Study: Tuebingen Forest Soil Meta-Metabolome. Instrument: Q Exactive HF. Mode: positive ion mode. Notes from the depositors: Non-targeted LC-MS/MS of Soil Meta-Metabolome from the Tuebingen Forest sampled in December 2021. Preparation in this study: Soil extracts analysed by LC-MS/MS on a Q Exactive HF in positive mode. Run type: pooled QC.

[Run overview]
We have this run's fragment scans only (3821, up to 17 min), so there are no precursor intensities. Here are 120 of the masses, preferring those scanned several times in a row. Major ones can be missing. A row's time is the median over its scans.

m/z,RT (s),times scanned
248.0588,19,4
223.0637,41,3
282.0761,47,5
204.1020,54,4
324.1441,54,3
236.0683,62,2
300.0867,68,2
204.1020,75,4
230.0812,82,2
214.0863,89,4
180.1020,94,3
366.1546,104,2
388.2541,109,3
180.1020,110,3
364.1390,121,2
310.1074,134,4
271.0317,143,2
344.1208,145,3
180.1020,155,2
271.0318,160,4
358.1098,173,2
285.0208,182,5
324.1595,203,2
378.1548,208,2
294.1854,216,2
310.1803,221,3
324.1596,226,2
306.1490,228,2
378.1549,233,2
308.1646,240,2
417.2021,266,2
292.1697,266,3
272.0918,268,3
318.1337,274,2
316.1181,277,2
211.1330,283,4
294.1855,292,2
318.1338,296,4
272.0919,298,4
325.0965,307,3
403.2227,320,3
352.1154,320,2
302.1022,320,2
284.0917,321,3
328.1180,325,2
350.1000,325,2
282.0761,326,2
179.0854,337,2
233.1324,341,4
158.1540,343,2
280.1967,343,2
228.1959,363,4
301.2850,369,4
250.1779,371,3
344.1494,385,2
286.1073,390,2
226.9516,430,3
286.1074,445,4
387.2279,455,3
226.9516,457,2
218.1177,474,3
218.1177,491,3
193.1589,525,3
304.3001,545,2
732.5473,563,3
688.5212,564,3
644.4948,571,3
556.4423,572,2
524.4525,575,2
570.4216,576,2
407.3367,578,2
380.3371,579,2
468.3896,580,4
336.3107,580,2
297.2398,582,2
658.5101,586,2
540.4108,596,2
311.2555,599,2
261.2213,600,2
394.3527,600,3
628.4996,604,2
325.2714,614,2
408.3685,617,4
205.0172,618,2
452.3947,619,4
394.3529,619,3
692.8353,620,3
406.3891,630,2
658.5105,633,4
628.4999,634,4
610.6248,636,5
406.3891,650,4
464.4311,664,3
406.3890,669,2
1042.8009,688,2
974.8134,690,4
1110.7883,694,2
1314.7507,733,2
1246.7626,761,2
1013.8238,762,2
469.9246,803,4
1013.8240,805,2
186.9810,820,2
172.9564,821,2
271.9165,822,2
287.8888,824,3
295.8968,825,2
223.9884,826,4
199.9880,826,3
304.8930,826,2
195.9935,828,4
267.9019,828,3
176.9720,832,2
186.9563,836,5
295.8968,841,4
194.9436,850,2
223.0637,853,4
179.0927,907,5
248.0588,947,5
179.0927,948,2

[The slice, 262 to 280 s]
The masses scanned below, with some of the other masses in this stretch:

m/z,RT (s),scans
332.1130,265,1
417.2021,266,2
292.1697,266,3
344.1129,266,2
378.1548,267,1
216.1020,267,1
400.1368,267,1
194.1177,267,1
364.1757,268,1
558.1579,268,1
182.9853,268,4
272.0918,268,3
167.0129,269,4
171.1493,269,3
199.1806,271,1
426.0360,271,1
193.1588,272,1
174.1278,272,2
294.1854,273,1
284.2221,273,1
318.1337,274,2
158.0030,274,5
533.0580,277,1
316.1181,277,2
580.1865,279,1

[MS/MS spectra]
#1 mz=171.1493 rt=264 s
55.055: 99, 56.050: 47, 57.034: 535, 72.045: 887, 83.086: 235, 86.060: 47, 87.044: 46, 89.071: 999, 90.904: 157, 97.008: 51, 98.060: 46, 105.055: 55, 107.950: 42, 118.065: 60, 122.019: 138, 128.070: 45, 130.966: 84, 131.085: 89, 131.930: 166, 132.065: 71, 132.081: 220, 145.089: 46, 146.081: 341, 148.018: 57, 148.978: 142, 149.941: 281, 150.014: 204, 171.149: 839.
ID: Likely formula C9H18N2O ([M+H]+, ion C9H19N2O+).
Peaks:
- 55.055 = C4H7+
- 56.050 = C3H6N+
- 57.034 = C3H5O+
- 72.045 = C3H6NO+ (C6H13N lost)
- 83.086 = C6H11+ (C3H8N2O lost)
- 86.060 = C4H8NO+ (C5H11N lost)
- 89.071 = C3H9N2O+ (C6H10 lost)
- 98.060 = C5H8NO+ (C4H11N lost)
- 171.149 = precursor

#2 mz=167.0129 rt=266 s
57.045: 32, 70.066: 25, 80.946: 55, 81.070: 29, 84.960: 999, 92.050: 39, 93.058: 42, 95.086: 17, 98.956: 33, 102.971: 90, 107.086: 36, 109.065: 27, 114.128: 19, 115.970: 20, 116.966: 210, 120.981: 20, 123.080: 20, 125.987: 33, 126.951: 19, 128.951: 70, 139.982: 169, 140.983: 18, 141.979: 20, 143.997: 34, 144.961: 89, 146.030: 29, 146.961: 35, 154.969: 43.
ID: Reads as inorganic or metal-containing ion. A better scan would help confirm this.

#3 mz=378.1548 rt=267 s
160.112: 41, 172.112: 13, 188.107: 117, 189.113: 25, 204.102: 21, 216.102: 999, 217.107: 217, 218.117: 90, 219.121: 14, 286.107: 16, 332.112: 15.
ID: Ion formula C19H24NO7+; adduct and structure open.
Peaks:
- 160.112 = C11H14N+
- 188.107 = C12H14NO+
- 216.102 = C13H14NO2+
- 218.117 = C13H16NO2+

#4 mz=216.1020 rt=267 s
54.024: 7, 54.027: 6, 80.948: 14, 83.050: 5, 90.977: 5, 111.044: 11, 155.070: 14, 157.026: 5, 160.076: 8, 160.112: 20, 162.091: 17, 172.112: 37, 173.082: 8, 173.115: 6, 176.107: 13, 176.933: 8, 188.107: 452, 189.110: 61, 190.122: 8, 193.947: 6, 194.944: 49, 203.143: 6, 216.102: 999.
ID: Best ion formula, uncertain: C13H14NO2+.
Peaks:
- 160.112 = C11H14N+ (C2O2 lost)
- 172.112 = C12H14N+ (CO2 lost)
- 188.107 = C12H14NO+ (CO lost)
- 216.102 = precursor

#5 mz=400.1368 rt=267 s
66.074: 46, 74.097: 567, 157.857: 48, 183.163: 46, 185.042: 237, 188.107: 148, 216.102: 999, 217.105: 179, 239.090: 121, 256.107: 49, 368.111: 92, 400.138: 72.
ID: Likely formula C19H23NO7 ([M+Na]+, ion C19H23NNaO7+).
Peaks:
- 74.097 = C4H12N+
- 185.042 = C6H10NaO5+
- 188.107 = C12H14NO+
- 216.102 = C13H14NO2+
- 239.090 = C10H16NaO5+
- 368.111 = C18H19NNaO6+ (CH4O lost)
- 400.138 = precursor

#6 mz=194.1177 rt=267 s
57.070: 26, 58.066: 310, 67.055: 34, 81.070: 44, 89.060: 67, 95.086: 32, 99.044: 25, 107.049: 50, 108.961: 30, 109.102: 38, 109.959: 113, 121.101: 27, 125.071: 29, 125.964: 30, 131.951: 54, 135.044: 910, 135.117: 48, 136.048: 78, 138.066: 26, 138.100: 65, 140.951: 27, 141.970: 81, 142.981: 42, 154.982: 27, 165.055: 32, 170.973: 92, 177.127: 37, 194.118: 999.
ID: Ion formula C11H16NO2+; adduct and structure open.
Peaks:
- 58.066 = C3H8N+
- 81.070 = C6H9+
- 107.049 = C7H7O+ (C4H9NO lost)
- 109.102 = C8H13+ (C3H3NO2 lost)
- 135.044 = C8H7O2+ (C3H9N lost)
- 135.117 = C10H15+ (CHNO2 lost)
- 194.118 = precursor
Chance of each structure:
- 4-[2-(methylamino)propyl]benzoic acid, CNC(C)Cc1ccc(C(=O)O)cc1 as [M+H]+: 6%
- 3,4-Methylenedioxy-N-methylamphetamine (MDMA), CNC(C)Cc1ccc2c(c1)OCO2 as [M+H]+: 6%
- (4-carboxyphenyl)methyl-trimethylazanium, C[N+](C)(C)Cc1ccc(C(=O)O)cc1 as [M]+: 5%
- not listed: 83%

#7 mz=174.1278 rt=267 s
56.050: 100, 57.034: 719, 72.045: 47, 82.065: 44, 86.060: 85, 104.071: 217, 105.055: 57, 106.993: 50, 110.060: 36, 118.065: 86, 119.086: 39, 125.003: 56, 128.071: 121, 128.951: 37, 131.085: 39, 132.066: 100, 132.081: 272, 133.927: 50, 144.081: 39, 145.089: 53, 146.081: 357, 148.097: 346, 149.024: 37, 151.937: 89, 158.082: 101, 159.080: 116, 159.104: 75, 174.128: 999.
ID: Best ion formula, uncertain: C12H16N+. Much of the strong signal is not assigned to this ion.

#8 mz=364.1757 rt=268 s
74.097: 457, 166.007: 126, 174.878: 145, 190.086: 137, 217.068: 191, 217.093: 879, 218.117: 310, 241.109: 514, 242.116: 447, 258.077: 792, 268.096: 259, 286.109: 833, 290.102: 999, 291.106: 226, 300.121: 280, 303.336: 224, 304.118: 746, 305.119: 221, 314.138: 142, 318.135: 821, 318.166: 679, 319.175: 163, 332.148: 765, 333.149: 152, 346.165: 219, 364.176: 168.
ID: Likely formula C19H25NO6 ([M+H]+, ion C19H26NO6+).

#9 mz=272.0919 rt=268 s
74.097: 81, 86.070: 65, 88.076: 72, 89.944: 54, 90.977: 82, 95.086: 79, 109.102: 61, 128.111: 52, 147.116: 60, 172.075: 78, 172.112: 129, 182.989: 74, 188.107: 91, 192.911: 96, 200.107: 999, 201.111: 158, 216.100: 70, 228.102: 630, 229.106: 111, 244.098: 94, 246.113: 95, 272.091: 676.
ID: Ion formula C15H14NO4+; adduct and structure open.
Peaks:
- 172.075 = C11H10NO+
- 172.112 = C12H14N+ (C3O4 lost)
- 188.107 = C12H14NO+ (C3O3 lost)
- 200.107 = C13H14NO+ (C2O3 lost)
- 228.102 = C14H14NO2+ (CO2 lost)
- 244.098 = C14H14NO3+ (CO lost)
- 272.091 = precursor

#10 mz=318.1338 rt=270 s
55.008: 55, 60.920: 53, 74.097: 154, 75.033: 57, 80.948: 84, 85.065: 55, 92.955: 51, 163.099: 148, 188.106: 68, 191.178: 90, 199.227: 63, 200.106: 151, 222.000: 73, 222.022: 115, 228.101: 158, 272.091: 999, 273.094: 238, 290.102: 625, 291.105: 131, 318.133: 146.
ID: Best ion formula, uncertain: C17H20NO5+. A better scan would help confirm this.
Peaks:
- 74.097 = C4H12N+
- 85.065 = C5H9O+
- 163.099 = C10H13NO+•
- 228.101 = C14H14NO2+ (C3H6O3 lost)
- 272.091 = C15H14NO4+ (C2H6O lost)
- 290.102 = C15H16NO5+ (C2H4 lost)
- 318.133 = precursor

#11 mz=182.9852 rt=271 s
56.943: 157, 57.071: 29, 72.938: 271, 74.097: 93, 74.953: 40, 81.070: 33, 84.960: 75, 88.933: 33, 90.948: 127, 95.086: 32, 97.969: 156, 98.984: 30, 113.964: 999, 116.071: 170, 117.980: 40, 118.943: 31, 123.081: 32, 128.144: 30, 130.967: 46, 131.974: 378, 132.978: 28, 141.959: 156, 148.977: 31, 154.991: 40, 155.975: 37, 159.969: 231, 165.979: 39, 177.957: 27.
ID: Reads as inorganic or metal-containing ion.

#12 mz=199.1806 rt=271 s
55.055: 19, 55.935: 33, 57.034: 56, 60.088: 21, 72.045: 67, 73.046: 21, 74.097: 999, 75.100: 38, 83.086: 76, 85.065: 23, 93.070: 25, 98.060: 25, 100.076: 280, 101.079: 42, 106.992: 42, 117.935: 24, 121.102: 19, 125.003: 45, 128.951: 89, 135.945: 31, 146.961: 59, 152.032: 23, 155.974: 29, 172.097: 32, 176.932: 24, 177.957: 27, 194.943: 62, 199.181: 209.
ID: Likely formula C11H22N2O ([M+H]+, ion C11H23N2O+).
Peaks:
- 57.034 = C3H5O+
- 72.045 = C3H6NO+
- 74.097 = C4H12N+
- 83.086 = C6H11+
- 100.076 = C5H10NO+ (C6H13N lost)
- 199.181 = precursor
Chance of each structure for C11H22N2O [M+H]+:
- 3-cyclohexyl-1,1-diethylurea, CCN(CC)C(=O)NC1CCCCC1: 45%
- not listed: 55%

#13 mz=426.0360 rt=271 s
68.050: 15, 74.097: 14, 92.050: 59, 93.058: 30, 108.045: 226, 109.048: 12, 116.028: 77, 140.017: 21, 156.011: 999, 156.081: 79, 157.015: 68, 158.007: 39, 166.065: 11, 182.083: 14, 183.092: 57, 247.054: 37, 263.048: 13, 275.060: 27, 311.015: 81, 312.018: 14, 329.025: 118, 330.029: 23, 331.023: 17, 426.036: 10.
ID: Likely formula C15H15N5O4S3 ([M+H]+, ion C15H16N5O4S3+).
Peaks:
- 92.050 = C6H6N+
- 108.045 = C6H6NO+
- 116.028 = C3H6N3S+
- 156.011 = C6H6NO2S+
- 156.081 = C11H10N+
- 311.015 = C12H11N2O4S2+
- 329.025 = C10H11N5O4S2+•
- 426.036 = precursor
Chance of each structure for C15H15N5O4S3 [M+H]+:
- Cc1nnc(NS(=O)(=O)c2ccc(NS(=O)(=O)c3ccc(N)cc3)cc2)s1 (in silico): 22%
- not listed: 78%

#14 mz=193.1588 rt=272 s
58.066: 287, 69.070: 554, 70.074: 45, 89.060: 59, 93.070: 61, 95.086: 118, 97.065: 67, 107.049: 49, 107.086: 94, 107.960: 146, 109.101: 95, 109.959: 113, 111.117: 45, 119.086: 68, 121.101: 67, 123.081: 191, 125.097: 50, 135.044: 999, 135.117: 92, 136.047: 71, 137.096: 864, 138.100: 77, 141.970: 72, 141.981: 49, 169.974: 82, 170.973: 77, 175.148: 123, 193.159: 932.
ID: Likely formula C13H20O ([M+H]+, ion C13H21O+).
Peaks:
- 69.070 = C5H9+
- 93.070 = C7H9+
- 95.086 = C7H11+ (C6H10O lost)
- 97.065 = C6H9O+ (C7H12 lost)
- 107.049 = C7H7O+ (C6H14 lost)
- 107.086 = C8H11+ (C5H10O lost)
- 109.101 = C8H13+ (C5H8O lost)
- 111.117 = C8H15+ (C5H6O lost)
- 119.086 = C9H11+ (C4H10O lost)
- 121.101 = C9H13+ (C4H8O lost)
- 123.081 = C8H11O+ (C5H10 lost)
- 125.097 = C8H13O+ (C5H8 lost)
- 135.117 = C10H15+ (C3H6O lost)
- 137.096 = C9H13O+ (C4H8 lost)
- 175.148 = C13H19+ (H2O lost)
- 193.159 = precursor

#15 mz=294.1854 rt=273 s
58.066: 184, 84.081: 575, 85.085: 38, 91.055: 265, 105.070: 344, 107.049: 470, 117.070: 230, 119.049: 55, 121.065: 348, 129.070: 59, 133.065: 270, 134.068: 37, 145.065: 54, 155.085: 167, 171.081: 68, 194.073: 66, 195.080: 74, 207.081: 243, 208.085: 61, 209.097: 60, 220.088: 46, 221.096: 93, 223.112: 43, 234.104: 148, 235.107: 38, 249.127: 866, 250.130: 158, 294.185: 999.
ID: Likely formula C20H23NO ([M+H]+, ion C20H24NO+). Likely class: Dibenzocycloheptenes.
Peaks:
- 58.066 = C3H8N+
- 84.081 = C5H10N+
- 91.055 = C7H7+
- 105.070 = C8H9+
- 107.049 = C7H7O+
- 117.070 = C9H9+
- 119.049 = C8H7O+
- 121.065 = C8H9O+
- 129.070 = C10H9+
- 133.065 = C9H9O+
- 145.065 = C10H9O+
- 155.085 = C12H11+
- 171.081 = C12H11O+
- 195.080 = C14H11O+ (C6H13N lost)
- 207.081 = C15H11O+ (C5H13N lost)
- 209.097 = C15H13O+ (C5H11N lost)
- 221.096 = C16H13O+ (C4H11N lost)
- 223.112 = C16H15O+ (C4H9N lost)
- 234.104 = C17H14O+•
- 249.127 = C18H17O+ (C2H7N lost)
- 294.185 = precursor

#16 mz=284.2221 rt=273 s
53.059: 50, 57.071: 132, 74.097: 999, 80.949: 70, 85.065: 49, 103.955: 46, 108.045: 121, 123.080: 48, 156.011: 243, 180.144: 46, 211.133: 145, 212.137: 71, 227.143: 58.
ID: Best ion formula, uncertain: C16H30NO3+.
Peaks:
- 57.071 = C4H9+
- 74.097 = C4H12N+
- 85.065 = C5H9O+
- 108.045 = C6H6NO+
- 123.080 = C8H11O+
- 211.133 = C12H19O3+ (C4H11N lost)

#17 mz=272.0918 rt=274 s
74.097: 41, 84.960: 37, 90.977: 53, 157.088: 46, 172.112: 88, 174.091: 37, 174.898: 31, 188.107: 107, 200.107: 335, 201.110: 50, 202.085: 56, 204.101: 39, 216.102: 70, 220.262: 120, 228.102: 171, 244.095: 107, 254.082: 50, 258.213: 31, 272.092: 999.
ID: Ion formula C15H14NO4+; adduct and structure open.
Peaks:
- 157.088 = C11H11N+•
- 172.112 = C12H14N+ (C3O4 lost)
- 174.091 = C11H12NO+ (C4H2O3 lost)
- 188.107 = C12H14NO+ (C3O3 lost)
- 200.107 = C13H14NO+ (C2O3 lost)
- 216.102 = C13H14NO2+ (C2O2 lost)
- 228.102 = C14H14NO2+ (CO2 lost)
- 254.082 = C15H12NO3+ (H2O lost)
- 272.092 = precursor

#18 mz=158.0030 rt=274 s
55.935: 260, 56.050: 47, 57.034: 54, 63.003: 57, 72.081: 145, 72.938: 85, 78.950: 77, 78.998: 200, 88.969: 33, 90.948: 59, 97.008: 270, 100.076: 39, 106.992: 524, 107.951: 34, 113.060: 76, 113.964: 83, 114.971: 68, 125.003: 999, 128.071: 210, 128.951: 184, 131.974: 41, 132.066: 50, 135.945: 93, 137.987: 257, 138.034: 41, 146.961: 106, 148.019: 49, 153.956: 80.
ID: No annotation.

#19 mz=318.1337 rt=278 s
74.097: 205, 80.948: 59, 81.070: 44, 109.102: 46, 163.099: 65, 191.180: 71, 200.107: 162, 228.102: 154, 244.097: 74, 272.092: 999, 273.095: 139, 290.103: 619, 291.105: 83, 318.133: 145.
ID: Likely formula C17H19NO5 ([M+H]+, ion C17H20NO5+).
Peaks:
- 74.097 = C4H12N+
- 81.070 = C6H9+
- 109.102 = C8H13+
- 200.107 = C13H14NO+
- 228.102 = C14H14NO2+ (C3H6O3 lost)
- 244.097 = C14H14NO3+ (C3H6O2 lost)
- 272.092 = C15H14NO4+ (C2H6O lost)
- 290.103 = C15H16NO5+ (C2H4 lost)
- 318.133 = precursor

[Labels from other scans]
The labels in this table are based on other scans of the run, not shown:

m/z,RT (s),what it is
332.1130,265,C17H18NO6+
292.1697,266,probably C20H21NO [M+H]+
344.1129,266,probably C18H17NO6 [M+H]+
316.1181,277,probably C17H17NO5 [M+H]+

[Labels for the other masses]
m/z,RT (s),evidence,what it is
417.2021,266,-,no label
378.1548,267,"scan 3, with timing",probably [M+H]+ of the molecule that gives 400.1368 (C19H23NO7)
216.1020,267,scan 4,tentatively C13H14NO2+
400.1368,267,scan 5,probably C19H23NO7 [M+Na]+
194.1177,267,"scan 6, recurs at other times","C11H16NO2+ (perhaps background, or a peak's tail)"
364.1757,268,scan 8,probably C19H25NO6 [M+H]+
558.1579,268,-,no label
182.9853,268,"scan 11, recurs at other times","probably an inorganic or metal-containing ion (perhaps background, or a peak's tail)"
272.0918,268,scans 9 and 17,C15H14NO4+
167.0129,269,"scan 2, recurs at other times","probably an inorganic or metal-containing ion (perhaps background, or a peak's tail)"
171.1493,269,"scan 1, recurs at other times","probably C9H18N2O [M+H]+ (perhaps background, or a peak's tail)"
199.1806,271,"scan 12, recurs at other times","probably C11H22N2O [M+H]+ (perhaps background, or a peak's tail)"
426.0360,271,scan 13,probably C15H15N5O4S3 [M+H]+
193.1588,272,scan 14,probably C13H20O [M+H]+
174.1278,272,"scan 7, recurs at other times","tentatively C12H16N+ (the spectrum may be mixed) (perhaps background, or a peak's tail)"
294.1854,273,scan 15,probably C20H23NO [M+H]+
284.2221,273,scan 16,tentatively C16H30NO3+
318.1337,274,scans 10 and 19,probably C17H19NO5 [M+H]+
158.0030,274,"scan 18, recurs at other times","no label (perhaps background, or a peak's tail)"
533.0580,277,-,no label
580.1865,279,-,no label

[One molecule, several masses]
- At 267 s, 2 masses probably come from one molecule, C19H23NO7: 400.1368 [M+Na]+ and 378.1548 [M+H]+.